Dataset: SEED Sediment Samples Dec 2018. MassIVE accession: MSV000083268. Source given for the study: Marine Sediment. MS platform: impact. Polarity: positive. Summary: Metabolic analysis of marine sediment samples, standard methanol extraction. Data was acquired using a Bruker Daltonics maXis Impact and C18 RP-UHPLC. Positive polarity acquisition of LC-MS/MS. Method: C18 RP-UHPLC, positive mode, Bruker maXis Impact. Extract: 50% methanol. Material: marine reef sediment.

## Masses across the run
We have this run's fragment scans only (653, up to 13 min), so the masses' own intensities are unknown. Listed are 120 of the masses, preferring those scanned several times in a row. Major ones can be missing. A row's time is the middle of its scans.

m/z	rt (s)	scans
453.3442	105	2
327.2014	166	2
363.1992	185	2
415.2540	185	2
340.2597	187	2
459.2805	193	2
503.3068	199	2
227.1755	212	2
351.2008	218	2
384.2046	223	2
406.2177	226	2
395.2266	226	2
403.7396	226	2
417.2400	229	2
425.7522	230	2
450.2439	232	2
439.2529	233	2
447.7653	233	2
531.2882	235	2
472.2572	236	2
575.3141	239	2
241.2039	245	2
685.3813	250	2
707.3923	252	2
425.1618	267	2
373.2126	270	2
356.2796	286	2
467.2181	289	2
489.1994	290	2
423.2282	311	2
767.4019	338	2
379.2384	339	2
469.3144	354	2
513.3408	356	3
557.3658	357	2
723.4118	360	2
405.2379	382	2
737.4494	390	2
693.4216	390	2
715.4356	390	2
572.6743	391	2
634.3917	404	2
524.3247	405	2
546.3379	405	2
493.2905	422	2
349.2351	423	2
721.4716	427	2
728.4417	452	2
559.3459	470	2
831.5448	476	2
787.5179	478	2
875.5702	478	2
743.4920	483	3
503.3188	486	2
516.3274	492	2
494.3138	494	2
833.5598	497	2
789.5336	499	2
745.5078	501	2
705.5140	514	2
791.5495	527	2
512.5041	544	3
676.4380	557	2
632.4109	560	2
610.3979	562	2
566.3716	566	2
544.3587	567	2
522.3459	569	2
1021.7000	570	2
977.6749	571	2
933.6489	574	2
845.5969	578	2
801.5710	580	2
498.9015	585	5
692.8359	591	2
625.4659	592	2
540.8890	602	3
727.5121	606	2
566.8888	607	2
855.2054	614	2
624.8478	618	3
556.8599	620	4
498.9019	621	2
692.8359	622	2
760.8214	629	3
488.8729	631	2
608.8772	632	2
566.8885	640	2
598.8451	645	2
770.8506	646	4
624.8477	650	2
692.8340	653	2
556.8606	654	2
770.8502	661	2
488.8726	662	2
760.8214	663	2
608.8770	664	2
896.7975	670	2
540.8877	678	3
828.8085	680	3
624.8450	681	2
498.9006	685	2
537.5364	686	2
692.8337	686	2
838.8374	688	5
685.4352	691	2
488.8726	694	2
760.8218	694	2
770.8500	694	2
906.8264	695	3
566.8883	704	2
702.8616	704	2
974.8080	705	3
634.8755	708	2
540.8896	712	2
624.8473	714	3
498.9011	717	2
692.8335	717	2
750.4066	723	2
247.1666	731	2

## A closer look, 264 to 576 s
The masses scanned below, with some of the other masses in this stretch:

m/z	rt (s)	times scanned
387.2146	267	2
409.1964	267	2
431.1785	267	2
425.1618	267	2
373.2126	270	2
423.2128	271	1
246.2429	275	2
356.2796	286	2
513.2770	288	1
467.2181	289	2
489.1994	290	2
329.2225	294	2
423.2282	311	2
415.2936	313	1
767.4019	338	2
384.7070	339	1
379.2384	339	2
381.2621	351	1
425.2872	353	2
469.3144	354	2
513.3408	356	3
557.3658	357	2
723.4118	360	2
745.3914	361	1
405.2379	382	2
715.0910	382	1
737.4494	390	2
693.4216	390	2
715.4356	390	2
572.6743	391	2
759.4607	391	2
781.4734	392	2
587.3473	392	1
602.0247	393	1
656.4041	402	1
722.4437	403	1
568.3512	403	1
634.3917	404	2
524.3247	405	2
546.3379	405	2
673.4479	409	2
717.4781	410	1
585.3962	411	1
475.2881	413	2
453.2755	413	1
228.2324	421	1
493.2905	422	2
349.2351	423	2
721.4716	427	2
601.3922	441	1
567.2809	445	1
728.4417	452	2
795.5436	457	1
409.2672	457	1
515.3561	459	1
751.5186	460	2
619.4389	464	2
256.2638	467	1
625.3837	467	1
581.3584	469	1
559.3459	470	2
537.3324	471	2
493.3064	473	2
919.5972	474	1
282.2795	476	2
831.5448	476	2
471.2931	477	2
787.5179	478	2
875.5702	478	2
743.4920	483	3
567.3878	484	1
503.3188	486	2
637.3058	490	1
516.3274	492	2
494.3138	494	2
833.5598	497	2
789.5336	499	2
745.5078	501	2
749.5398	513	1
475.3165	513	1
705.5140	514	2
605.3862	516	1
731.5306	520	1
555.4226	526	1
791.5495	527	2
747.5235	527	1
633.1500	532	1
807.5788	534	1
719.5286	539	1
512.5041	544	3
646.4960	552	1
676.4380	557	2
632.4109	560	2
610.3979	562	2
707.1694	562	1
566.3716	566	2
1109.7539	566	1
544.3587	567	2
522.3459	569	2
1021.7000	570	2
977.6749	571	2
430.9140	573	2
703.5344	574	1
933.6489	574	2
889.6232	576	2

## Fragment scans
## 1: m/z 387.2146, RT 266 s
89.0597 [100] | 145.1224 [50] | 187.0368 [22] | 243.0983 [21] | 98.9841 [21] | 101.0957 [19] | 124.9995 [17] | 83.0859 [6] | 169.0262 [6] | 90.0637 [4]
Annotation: Likely bis[2-(2-butoxyethoxy)ethyl] hydrogen phosphate, CCCCOCCOCCOP(=O)(O)OCCOCCOCCCC (C16H35O8P, [M+H]+). Estimated probability 0.70. Class: Organic phosphoric acids and derivatives.
Candidates for C16H35O8P [M+H]+, with the chance of each: 70% bis[2-(2-butoxyethoxy)ethyl] hydrogen phosphate, CCCCOCCOCCOP(=O)(O)OCCOCCOCCCC; 30% something else
Fragment ions: m/z 83.0859 C6H11+; m/z 89.0597 C4H9O2+; m/z 98.9841 H4O4P+; m/z 101.0957 C6H13O+ (*CCOCCCC); m/z 124.9995 C2H6O4P+; m/z 145.1224 C8H17O2+ (*CCOCCOCCCC); m/z 169.0262 C4H10O5P+; m/z 187.0368 C4H12O6P+; m/z 243.0983 C8H20O6P+ (*OP(=O)(O)OCCOCCOCCCC)

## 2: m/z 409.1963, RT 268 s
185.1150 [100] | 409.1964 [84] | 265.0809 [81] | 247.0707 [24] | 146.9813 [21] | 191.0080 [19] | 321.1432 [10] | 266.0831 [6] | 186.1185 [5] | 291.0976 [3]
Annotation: Appears at about the same time as scan 1, and the two masses fit one molecule, C16H35O8P, as [M+H]+ there and [M+Na]+ here. Tentatively bis[2-(2-butoxyethoxy)ethyl] hydrogen phosphate, CCCCOCCOCCOP(=O)(O)OCCOCCOCCCC (C16H35O8P, [M+Na]+). Estimated probability 0.69.
Candidates for C16H35O8P [M+Na]+, with the chance of each: 69% bis[2-(2-butoxyethoxy)ethyl] hydrogen phosphate, CCCCOCCOCCOP(=O)(O)OCCOCCOCCCC; 31% something else
Fragment ions: m/z 146.9813 C2H5NaO4P+; m/z 185.1150 C8H18NaO3+; m/z 191.0080 C4H9NaO5P+; m/z 247.0707 C8H17NaO5P+ (loss of C8H18O3); m/z 265.0809 C8H19NaO6P+ (loss of C8H16O2); m/z 321.1432 C12H27NaO6P+ (loss of C4H8O2); m/z 409.1964 C16H35NaO8P+ precursor

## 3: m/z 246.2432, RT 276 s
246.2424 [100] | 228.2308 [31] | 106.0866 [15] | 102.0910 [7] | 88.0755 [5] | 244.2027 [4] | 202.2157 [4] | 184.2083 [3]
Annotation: Composition C14H32NO2+; not identified further.

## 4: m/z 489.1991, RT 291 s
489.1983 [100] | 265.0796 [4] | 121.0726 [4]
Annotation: Ion formula probably C26H30N2NaO6+. This scan alone may not settle the call. Estimated probability 0.79.
Fragment ions: m/z 121.0726 C5H10N2Na+; m/z 265.0796 C10H14N2NaO5+; m/z 489.1983 C26H30N2NaO6+ precursor

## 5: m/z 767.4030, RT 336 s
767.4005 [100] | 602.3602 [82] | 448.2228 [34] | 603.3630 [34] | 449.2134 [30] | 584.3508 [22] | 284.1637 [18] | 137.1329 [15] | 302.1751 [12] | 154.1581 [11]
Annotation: C44H55N4O8+; most likely C44H54N4O8 as [M+H]+. No structure assigned. Estimated probability 0.78.
Fragment ions: m/z 137.1329 C10H17+; m/z 154.1581 C10H20N+; m/z 284.1637 C18H22NO2+; m/z 302.1751 C18H24NO3+; m/z 448.2228 C26H30N3O4+; m/z 449.2134 C22H31N3O7+•; m/z 584.3508 C41H46NO2+ (loss of C3H9N3O6); m/z 767.4005 C44H55N4O8+ precursor

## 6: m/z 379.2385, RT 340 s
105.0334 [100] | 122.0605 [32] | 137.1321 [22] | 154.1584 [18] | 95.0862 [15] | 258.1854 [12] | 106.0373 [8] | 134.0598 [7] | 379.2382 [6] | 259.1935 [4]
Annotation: Tentatively N-[(5-benzamido-1,3,3-trimethylcyclohexyl)methyl]benzamide, CC1(C)CC(NC(=O)c2ccccc2)CC(C)(CNC(=O)c2ccccc2)C1 (C24H30N2O2, [M+H]+). Estimated probability 0.65.
Candidates for C24H30N2O2 [M+H]+, with the chance of each: 65% N-[(5-benzamido-1,3,3-trimethylcyclohexyl)methyl]benzamide, CC1(C)CC(NC(=O)c2ccccc2)CC(C)(CNC(=O)c2ccccc2)C1; 4% N-[4-(2-benzamidopropan-2-yl)-1-methylcyclohexyl]benzamide, CC1(NC(=O)c2ccccc2)CCC(C(C)(C)NC(=O)c2ccccc2)CC1; 31% something else
Fragment ions: m/z 95.0862 C7H11+; m/z 105.0334 C7H5O+; m/z 122.0605 C7H8NO+; m/z 134.0598 C8H8NO+; m/z 137.1321 C10H17+; m/z 154.1584 C10H20N+; m/z 258.1854 C17H24NO+ (loss of C7H7NO); m/z 379.2382 C24H31N2O2+ precursor

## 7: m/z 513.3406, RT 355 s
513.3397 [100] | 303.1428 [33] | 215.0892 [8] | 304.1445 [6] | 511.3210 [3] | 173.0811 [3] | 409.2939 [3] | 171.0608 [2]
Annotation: C26H50NaO8+; most likely C26H50O8 as [M+Na]+. No structure assigned. Estimated probability 0.76.
Fragment ions: m/z 173.0811 C8H13O4+; m/z 215.0892 C8H16NaO5+; m/z 303.1428 C14H23O7+; m/z 409.2939 C24H41O5+; m/z 513.3397 C26H50NaO8+ precursor

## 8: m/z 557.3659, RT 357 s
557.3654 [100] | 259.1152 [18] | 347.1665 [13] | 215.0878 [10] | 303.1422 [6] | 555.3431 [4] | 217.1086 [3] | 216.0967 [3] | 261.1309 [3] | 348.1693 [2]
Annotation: Ion formula probably C28H54NaO9+. Estimated probability 0.68.
Fragment ions: m/z 215.0878 C8H16NaO5+; m/z 259.1152 C10H20NaO6+; m/z 261.1309 C10H22NaO6+; m/z 347.1665 C14H28NaO8+; m/z 557.3654 C28H54NaO9+ precursor

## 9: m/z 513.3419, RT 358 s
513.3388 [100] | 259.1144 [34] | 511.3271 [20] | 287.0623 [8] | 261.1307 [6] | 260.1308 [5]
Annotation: Ion formula probably C26H50NaO8+. This scan alone may not settle the call. Estimated probability 0.73.
Fragment ions: m/z 259.1144 C10H20NaO6+; m/z 261.1307 C10H22NaO6+; m/z 513.3388 C26H50NaO8+ precursor

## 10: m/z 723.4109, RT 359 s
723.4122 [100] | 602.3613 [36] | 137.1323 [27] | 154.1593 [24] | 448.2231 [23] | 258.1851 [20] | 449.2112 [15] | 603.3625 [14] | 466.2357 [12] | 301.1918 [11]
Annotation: C43H55N4O6+; most likely C43H54N4O6 as [M+H]+. No structure assigned. Estimated probability 0.75.
Fragment ions: m/z 137.1323 C10H17+; m/z 154.1593 C10H20N+; m/z 258.1851 C17H24NO+; m/z 301.1918 C18H25N2O2+; m/z 448.2231 C26H30N3O4+; m/z 449.2112 C31H29O3+; m/z 602.3613 C41H48NO3+ (loss of C2H7N3O3); m/z 723.4122 C43H55N4O6+ precursor

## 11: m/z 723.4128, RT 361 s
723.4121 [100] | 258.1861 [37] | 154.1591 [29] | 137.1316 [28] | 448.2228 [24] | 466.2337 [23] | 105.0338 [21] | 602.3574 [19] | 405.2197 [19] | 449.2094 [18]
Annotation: C43H55N4O6+; most likely C43H54N4O6 as [M+H]+. No structure assigned. Estimated probability 0.80.
Fragment ions: m/z 105.0338 C7H5O+; m/z 137.1316 C10H17+; m/z 154.1591 C10H20N+; m/z 448.2228 C26H30N3O4+; m/z 466.2337 C26H32N3O5+; m/z 602.3574 C36H48N3O5+ (loss of C7H7NO); m/z 723.4121 C43H55N4O6+ precursor

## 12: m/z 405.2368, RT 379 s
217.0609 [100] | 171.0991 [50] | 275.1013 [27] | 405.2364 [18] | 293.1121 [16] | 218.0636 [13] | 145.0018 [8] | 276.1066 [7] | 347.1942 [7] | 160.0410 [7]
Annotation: C18H39NaO6P+; most likely C18H39O6P as [M+Na]+. No structure assigned.

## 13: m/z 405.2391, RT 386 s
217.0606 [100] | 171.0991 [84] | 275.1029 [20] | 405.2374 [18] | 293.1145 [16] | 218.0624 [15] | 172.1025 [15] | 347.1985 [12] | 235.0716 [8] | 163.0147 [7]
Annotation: C18H39NaO6P+; most likely C18H39O6P as [M+Na]+. No structure assigned. Estimated probability 0.78.
Fragment ions: m/z 171.0991 C7H16NaO3+; m/z 217.0606 C7H15NaO4P+ (loss of C11H24O2); m/z 405.2374 C18H39NaO6P+ precursor

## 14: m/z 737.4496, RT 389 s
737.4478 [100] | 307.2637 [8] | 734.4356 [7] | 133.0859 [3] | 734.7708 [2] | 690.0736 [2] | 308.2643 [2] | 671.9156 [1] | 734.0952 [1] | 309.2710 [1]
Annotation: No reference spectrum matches. No confident formula. Low-mass fragments fit 133.0859 C6H13O3+.

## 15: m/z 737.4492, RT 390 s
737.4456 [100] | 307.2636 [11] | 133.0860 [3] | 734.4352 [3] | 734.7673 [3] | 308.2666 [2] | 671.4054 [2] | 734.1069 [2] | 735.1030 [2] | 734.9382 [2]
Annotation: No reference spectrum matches. No confident formula. Low-mass fragments fit 133.0860 C6H13O3+.

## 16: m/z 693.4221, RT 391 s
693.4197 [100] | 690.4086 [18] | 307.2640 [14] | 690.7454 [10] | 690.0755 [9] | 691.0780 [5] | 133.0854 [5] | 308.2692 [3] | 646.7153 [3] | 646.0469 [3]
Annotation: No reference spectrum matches. No confident formula. Low-mass fragments fit 133.0854 C6H13O3+.

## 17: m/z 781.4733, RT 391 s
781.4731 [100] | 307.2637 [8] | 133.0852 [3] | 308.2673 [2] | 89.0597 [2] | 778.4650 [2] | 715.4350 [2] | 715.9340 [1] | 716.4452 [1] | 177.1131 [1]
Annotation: Ion formula probably C42H69O13+. This scan alone may not settle the call. Estimated probability 0.72.
Fragment ions: m/z 89.0597 C4H9O2+; m/z 133.0852 C6H13O3+; m/z 307.2637 C20H35O2+; m/z 781.4731 C42H69O13+ precursor

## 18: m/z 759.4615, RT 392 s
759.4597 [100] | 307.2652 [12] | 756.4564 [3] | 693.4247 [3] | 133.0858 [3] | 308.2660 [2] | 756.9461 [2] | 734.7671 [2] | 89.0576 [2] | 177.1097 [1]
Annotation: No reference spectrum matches. No confident formula. Low-mass fragments fit 133.0858 C6H13O3+.

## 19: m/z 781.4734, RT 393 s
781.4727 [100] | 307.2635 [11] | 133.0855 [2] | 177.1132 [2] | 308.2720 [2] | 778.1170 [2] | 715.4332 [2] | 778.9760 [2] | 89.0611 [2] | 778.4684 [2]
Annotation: Ion formula probably C42H69O13+. This scan alone may not settle the call.

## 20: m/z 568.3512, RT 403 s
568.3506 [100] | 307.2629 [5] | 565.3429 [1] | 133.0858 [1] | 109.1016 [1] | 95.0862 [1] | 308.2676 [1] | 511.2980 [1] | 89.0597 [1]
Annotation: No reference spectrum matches. No confident formula. Low-mass fragments fit 133.0858 C6H13O3+, 109.1016 C8H13+, 89.0597 C4H9O2+.

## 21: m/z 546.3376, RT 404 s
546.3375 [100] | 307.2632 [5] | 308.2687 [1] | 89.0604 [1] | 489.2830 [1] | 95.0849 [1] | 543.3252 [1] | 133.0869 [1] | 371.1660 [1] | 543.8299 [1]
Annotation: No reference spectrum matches. No confident formula. Low-mass fragments fit 95.0849 C7H11+.

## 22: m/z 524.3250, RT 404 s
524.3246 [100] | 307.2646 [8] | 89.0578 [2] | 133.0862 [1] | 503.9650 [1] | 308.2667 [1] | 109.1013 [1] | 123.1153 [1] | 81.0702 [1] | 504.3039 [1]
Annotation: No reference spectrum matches. No confident formula. Low-mass fragments fit 133.0862 C6H13O3+, 109.1013 C8H13+, 81.0702 C6H9+.

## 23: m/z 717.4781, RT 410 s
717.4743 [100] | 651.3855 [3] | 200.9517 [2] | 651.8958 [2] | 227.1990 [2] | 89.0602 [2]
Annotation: Ion formula probably C44H66N2O4P+. This scan alone may not settle the call.

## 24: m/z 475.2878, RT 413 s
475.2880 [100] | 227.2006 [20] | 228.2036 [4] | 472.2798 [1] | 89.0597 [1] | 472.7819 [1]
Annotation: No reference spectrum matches. Formula candidates: C28H43O4S+, score 0.39.

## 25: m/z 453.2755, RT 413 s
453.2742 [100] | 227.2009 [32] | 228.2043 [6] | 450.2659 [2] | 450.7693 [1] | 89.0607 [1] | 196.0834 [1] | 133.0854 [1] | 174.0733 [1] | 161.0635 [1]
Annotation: Tentatively Repaglinide, CCOc1cc(CC(=O)NC(CC(C)C)c2ccccc2N2CCCCC2)ccc1C(=O)O (C27H36N2O4, [M+H]+). This scan alone may not settle the call. Estimated probability 0.56.
Candidates for C27H36N2O4 [M+H]+, with the chance of each: 56% Repaglinide, CCOc1cc(CC(=O)NC(CC(C)C)c2ccccc2N2CCCCC2)ccc1C(=O)O; 44% something else
Fragment ions: m/z 227.2009 C14H27O2+; m/z 453.2742 C27H37N2O4+ precursor

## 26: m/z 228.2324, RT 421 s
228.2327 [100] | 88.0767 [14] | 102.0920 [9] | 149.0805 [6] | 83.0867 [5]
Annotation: Composition C14H30NO+; not identified further. This scan alone may not settle the call.

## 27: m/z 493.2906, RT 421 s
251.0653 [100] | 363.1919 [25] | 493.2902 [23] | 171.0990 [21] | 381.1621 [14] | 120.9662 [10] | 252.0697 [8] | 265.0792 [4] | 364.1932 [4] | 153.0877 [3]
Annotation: C22H47NaO8P+; most likely C22H47O8P as [M+Na]+. No structure assigned. Estimated probability 0.82.
Fragment ions: m/z 171.0990 C7H16NaO3+; m/z 251.0653 C7H17NaO6P+; m/z 493.2902 C22H47NaO8P+ precursor

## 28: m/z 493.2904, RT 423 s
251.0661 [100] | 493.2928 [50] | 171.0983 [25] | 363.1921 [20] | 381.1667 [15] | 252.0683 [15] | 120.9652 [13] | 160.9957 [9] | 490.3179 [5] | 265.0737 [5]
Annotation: C22H47NaO8P+; most likely C22H47O8P as [M+Na]+. No structure assigned. Estimated probability 0.82.
Fragment ions: m/z 171.0983 C7H16NaO3+; m/z 251.0661 C7H17NaO6P+; m/z 493.2928 C22H47NaO8P+ precursor

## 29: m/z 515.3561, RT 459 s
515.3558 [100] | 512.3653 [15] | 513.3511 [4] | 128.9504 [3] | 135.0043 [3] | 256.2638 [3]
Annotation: Ion formula probably C26H52NaO8+. This scan alone may not settle the call.

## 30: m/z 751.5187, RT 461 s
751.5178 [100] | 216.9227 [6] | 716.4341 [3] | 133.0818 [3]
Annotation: Composition C37H76NaO13+; not identified further. Another ion of the same compound would help confirm this.

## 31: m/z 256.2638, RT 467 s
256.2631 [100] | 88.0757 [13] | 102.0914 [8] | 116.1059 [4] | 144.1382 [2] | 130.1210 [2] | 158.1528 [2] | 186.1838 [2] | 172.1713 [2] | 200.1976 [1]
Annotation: [M+H]+ of C16H33NO; a weak lead is amylamine-C11:0, CCCCCCCCCCC(=O)NCCCCC or something close to it. This scan alone may not settle the call. Estimated probability 0.69.
Fragment ions: m/z 88.0757 C4H10NO+ (loss of C12H24); m/z 102.0914 C5H12NO+ (loss of C11H22); m/z 116.1059 C6H14NO+ (loss of C10H20); m/z 144.1382 C8H18NO+ (loss of C8H16); m/z 158.1528 C9H20NO+ (loss of C7H14); m/z 256.2631 C16H34NO+ precursor

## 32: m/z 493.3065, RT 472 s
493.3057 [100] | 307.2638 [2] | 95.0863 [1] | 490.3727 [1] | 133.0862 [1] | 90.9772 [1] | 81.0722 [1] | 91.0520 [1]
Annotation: Ion formula probably C30H41N2O4+. This scan alone may not settle the call. Estimated probability 0.70.
Fragment ions: m/z 95.0863 C7H11+; m/z 307.2638 C20H35O2+ (loss of C10H6N2O2); m/z 493.3057 C30H41N2O4+ precursor

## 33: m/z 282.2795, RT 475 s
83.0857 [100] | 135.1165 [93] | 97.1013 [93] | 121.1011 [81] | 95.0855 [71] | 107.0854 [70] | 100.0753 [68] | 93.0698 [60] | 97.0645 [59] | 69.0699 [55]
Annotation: Tentatively the lipid FA 18:1 amide (C18H35NO, [M+H]+). Estimated probability 0.51.
Fragment ions: m/z 69.0699 C5H9+; m/z 83.0857 C6H11+ (loss of C12H25NO); m/z 93.0698 C7H9+; m/z 95.0855 C7H11+ (loss of C11H25NO); m/z 97.0645 C6H9O+ (loss of C12H27N); m/z 97.1013 C7H13+ (loss of C11H23NO); m/z 100.0753 C5H10NO+ (loss of C13H26); m/z 107.0854 C8H11+; m/z 121.1011 C9H13+; m/z 135.1165 C10H15+

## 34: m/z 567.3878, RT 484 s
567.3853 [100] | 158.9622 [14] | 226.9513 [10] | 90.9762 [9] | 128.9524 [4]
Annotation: Ion formula probably C30H56NaO8+. This scan alone may not settle the call.

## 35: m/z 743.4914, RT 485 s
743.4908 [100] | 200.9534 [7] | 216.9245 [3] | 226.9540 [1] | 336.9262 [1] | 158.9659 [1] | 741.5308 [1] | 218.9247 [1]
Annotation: Composition C38H72NaO12+; not identified further. Another ion of the same compound would help confirm this.

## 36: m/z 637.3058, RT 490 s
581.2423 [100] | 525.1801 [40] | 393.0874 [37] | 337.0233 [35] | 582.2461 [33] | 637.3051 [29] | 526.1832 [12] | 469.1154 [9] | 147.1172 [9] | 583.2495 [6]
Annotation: Ion formula probably C33H51O8P2+. Estimated probability 0.58.
Candidates for C33H50O8P2 [M+H]+, with the chance of each: 47% CC(C)(C)c1ccc(OP2(=O)OCC3(CO2)COP(=O)(Oc2ccc(C(C)(C)C)cc2C(C)(C)C)OC3)c(C(C)(C)C)c1; 53% something else
Fragment ions: m/z 147.1172 C11H15+; m/z 337.0233 C11H15O8P2+; m/z 469.1154 C21H27O8P2+ (loss of C12H24); m/z 525.1801 C25H35O8P2+ (loss of C8H16); m/z 581.2423 C29H43O8P2+ (loss of C4H8); m/z 637.3051 C33H51O8P2+ precursor

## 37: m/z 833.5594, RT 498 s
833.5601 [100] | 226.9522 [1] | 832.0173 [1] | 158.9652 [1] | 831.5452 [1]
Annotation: Ion formula probably C42H82NaO14+. Another ion of the same compound would help confirm this.

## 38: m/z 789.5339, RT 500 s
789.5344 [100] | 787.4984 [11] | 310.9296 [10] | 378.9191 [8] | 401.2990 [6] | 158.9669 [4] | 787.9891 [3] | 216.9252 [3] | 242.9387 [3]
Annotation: Ion formula probably C40H78NaO13+. Another ion of the same compound would help confirm this.

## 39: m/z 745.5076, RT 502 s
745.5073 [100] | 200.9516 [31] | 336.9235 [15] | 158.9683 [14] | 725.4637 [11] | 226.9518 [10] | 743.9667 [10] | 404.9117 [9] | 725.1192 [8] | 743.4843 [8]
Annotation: Ion formula probably C38H74NaO12+. Another ion of the same compound would help confirm this.

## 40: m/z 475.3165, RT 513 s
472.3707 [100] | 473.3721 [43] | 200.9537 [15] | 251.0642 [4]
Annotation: Ion formula probably C23H49NaO6P+. This scan alone may not settle the call. Much of the strong signal is not assigned to this ion.

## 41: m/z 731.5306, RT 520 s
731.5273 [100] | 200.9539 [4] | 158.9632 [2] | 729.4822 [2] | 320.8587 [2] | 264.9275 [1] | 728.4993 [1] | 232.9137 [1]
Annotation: Ion formula probably C38H76NaO11+. This scan alone may not settle the call.

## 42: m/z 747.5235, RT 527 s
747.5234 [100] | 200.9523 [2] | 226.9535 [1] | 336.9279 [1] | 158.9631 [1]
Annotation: Ion formula probably C38H76NaO12+. This scan alone may not settle the call.

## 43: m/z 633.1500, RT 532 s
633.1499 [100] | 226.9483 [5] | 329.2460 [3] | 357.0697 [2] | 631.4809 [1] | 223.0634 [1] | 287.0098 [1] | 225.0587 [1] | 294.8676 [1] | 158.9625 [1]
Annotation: Ion formula probably C33H31Cl2N4O3S+. This scan alone may not settle the call. Estimated probability 0.67.
Candidates for C33H30Cl2N4O3S [M+H]+, with the chance of each: 8% Cc1cc(C)c(C2C(C#N)=C(N)N(c3ccc(Cl)c([N+](=O)[O-])c3)C3=C2C(=O)CC(C)(C)C3)cc1CSc1ccc(Cl)cc1; 4% Cc1cc(CSc2ccc(Cl)cc2)c(C)c(C2C(C#N)=C(N)N(c3cc([N+](=O)[O-])ccc3Cl)C3=C2C(=O)CC(C)(C)C3)c1; 4% Cc1cc(C)c(C2C(C#N)=C(N)N(c3cc([N+](=O)[O-])ccc3Cl)C3=C2C(=O)CC(C)(C)C3)cc1CSc1ccc(Cl)cc1; 3% Cc1cc(C)c(C2C(C#N)=C(N)N(c3ccc(Cl)cc3[N+](=O)[O-])C3=C2C(=O)CC(C)(C)C3)cc1CSc1ccc(Cl)cc1; 3% Cc1cc(CSc2ccc(Cl)cc2)c(C)c(C2C(C#N)=C(N)N(c3ccc(Cl)c([N+](=O)[O-])c3)C3=C2C(=O)CC(C)(C)C3)c1; 78% something else
Fragment ions: m/z 223.0634 C11H12ClN2O+; m/z 225.0587 C11H13O3S+; m/z 287.0098 C10H9Cl2N4O2+; m/z 633.1499 C33H31Cl2N4O3S+ precursor

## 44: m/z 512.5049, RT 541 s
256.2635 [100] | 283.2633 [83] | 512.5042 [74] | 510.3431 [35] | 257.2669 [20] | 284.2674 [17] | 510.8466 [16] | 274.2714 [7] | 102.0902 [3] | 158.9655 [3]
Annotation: Composition C32H66NO3+; not identified further. This scan alone may not settle the call. Estimated probability 0.96.
Fragment ions: m/z 256.2635 C16H34NO+; m/z 283.2633 C18H35O2+; m/z 512.5042 C32H66NO3+ precursor

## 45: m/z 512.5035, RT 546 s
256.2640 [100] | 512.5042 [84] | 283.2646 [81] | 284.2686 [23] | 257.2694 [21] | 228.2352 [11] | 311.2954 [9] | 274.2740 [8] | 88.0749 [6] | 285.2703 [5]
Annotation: Composition C32H66NO3+; not identified further. This scan alone may not settle the call.

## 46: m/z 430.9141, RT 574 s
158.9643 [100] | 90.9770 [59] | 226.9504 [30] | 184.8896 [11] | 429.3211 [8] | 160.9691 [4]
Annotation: Reads as salt cluster ion. Estimated probability 0.84.

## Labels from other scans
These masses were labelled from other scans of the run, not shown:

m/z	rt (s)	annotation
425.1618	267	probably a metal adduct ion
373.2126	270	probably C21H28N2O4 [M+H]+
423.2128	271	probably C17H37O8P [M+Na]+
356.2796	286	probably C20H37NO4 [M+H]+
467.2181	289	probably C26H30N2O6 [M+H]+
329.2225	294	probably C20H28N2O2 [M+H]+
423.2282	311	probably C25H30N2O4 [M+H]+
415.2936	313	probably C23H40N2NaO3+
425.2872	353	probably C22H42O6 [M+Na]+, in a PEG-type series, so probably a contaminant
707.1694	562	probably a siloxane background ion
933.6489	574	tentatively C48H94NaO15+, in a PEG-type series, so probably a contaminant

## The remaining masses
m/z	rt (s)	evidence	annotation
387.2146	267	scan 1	likely bis[2-(2-butoxyethoxy)ethyl] hydrogen phosphate, C16H35O8P [M+H]+, usually a lab contaminant
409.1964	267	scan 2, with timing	probably [M+Na]+ of the molecule that gives 387.2146 (C16H35O8P), usually a lab contaminant
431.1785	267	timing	probably [M+2Na-H]+ of the molecule that gives 387.2146 (C16H35O8P), usually a lab contaminant
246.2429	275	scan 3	probably C14H32NO2+
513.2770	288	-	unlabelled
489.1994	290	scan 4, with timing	probably [M+Na]+ of the molecule that gives 467.2181 (C26H30N2O6)
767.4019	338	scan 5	probably C44H54N4O8 [M+H]+
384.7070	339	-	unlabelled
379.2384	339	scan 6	tentatively N-[(5-benzamido-1,3,3-trimethylcyclohexyl)methyl]benzamide, C24H30N2O2 [M+H]+, usually a lab contaminant
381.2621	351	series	probably a PEG-type polymer or detergent, in a series with steps of C2H4O
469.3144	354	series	probably a PEG-type polymer or detergent, in a series with steps of C2H4O
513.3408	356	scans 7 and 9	probably C26H50O8 [M+Na]+, in a PEG-type series, so probably a contaminant
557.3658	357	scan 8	tentatively C28H54NaO9+, in a PEG-type series, so probably a contaminant
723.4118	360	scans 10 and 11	probably C43H54N4O6 [M+H]+
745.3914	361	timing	probably [M+Na]+ of the molecule that gives 723.4118 (C43H54N4O6)
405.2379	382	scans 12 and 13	probably C18H39O6P [M+Na]+
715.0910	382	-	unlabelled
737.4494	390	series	probably a PEG-type polymer or detergent, in a series with steps of C2H4O
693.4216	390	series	probably a PEG-type polymer or detergent, in a series with steps of C2H4O
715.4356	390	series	probably a PEG-type polymer or detergent, in a series with steps of C2H4O
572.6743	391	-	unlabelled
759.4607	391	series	probably a PEG-type polymer or detergent, in a series with steps of C2H4O
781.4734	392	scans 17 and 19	tentatively C42H69O13+, in a PEG-type series, so probably a contaminant
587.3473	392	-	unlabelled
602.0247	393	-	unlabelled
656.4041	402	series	probably a PEG-type polymer or detergent, in a series with steps of C2H4O
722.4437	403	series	probably a PEG-type polymer or detergent, in a series with steps of C2H4O
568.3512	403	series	probably a PEG-type polymer or detergent, in a series with steps of C2H4O
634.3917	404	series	probably a PEG-type polymer or detergent, in a series with steps of C2H4O
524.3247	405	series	probably a PEG-type polymer or detergent, in a series with steps of C2H4O
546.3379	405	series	probably a PEG-type polymer or detergent, in a series with steps of C2H4O
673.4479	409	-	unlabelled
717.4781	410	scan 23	tentatively C44H66N2O4P+
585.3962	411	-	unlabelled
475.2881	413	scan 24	unlabelled
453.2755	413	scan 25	tentatively Repaglinide, C27H36N2O4 [M+H]+
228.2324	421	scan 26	probably C14H30NO+
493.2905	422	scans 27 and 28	probably C22H47O8P [M+Na]+
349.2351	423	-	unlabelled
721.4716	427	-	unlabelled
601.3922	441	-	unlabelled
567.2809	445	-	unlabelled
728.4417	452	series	probably a PEG-type polymer or detergent, in a series with steps of C2H4O
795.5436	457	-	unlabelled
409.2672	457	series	probably a PEG-type polymer or detergent, in a series with steps of C2H4O
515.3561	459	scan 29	tentatively C26H52NaO8+
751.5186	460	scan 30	probably C37H76NaO13+
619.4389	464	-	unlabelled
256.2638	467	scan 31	tentatively amylamine-C11:0 or an isomer, C16H33NO [M+H]+
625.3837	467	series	probably a PEG-type polymer or detergent, in a series with steps of C2H4O
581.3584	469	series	probably a PEG-type polymer or detergent, in a series with steps of C2H4O
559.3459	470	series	probably a PEG-type polymer or detergent, in a series with steps of C2H4O
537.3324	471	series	probably a PEG-type polymer or detergent, in a series with steps of C2H4O
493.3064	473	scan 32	tentatively C30H41N2O4+
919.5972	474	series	probably a PEG-type polymer or detergent, in a series with steps of C2H4O
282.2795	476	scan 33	tentatively FA 18:1 amide, C18H35NO [M+H]+, usually a lab contaminant
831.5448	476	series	probably a PEG-type polymer or detergent, in a series with steps of C2H4O
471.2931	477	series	probably a PEG-type polymer or detergent, in a series with steps of C2H4O
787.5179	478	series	probably a PEG-type polymer or detergent, in a series with steps of C2H4O
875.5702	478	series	probably a PEG-type polymer or detergent, in a series with steps of C2H4O
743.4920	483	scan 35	probably C38H72NaO12+, in a PEG-type series, so probably a contaminant
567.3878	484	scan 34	tentatively C30H56NaO8+
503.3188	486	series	probably a PEG-type polymer or detergent, in a series with steps of C2H4O
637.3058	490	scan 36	tentatively C33H51O8P2+
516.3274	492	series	probably a PEG-type polymer or detergent, in a series with steps of C2H4O
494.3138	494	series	probably a PEG-type polymer or detergent, in a series with steps of C2H4O
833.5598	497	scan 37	tentatively C42H82NaO14+, in a PEG-type series, so probably a contaminant
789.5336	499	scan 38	tentatively C40H78NaO13+, in a PEG-type series, so probably a contaminant
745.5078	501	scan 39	tentatively C38H74NaO12+, in a PEG-type series, so probably a contaminant
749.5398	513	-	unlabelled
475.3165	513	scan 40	tentatively C23H49NaO6P+ (the spectrum may be mixed)
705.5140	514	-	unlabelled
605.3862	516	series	probably a PEG-type polymer or detergent, in a series with steps of C2H4O
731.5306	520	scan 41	tentatively C38H76NaO11+
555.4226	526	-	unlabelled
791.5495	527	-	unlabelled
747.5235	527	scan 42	tentatively C38H76NaO12+
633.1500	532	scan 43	tentatively C33H31Cl2N4O3S+
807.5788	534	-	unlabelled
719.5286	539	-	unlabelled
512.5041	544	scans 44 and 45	probably C32H66NO3+
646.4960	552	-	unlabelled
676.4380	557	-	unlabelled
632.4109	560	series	probably a PEG-type polymer or detergent, in a series with steps of C2H4O
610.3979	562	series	probably a PEG-type polymer or detergent, in a series with steps of C2H4O
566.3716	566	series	probably a PEG-type polymer or detergent, in a series with steps of C2H4O
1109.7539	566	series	probably a PEG-type polymer or detergent, in a series with steps of C2H4O
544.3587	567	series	probably a PEG-type polymer or detergent, in a series with steps of C2H4O
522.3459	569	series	probably a PEG-type polymer or detergent, in a series with steps of C2H4O
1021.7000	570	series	probably a PEG-type polymer or detergent, in a series with steps of C2H4O
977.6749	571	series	probably a PEG-type polymer or detergent, in a series with steps of C2H4O
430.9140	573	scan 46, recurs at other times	probably a salt cluster ion (perhaps background, or a peak's tail)
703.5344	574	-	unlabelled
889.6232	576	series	probably a PEG-type polymer or detergent, in a series with steps of C2H4O

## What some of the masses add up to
- At 267 s, 3 masses probably come from one molecule, likely bis[2-(2-butoxyethoxy)ethyl] hydrogen phosphate (C16H35O8P), usually a lab contaminant: 387.2146 [M+H]+, 409.1964 [M+Na]+ and 431.1785 [M+2Na-H]+.
- At 289 s, 2 masses probably come from one molecule, C26H30N2O6: 467.2181 [M+H]+ and 489.1994 [M+Na]+.
- At 360 s, 2 masses probably come from one molecule, C43H54N4O6: 723.4118 [M+H]+ and 745.3914 [M+Na]+.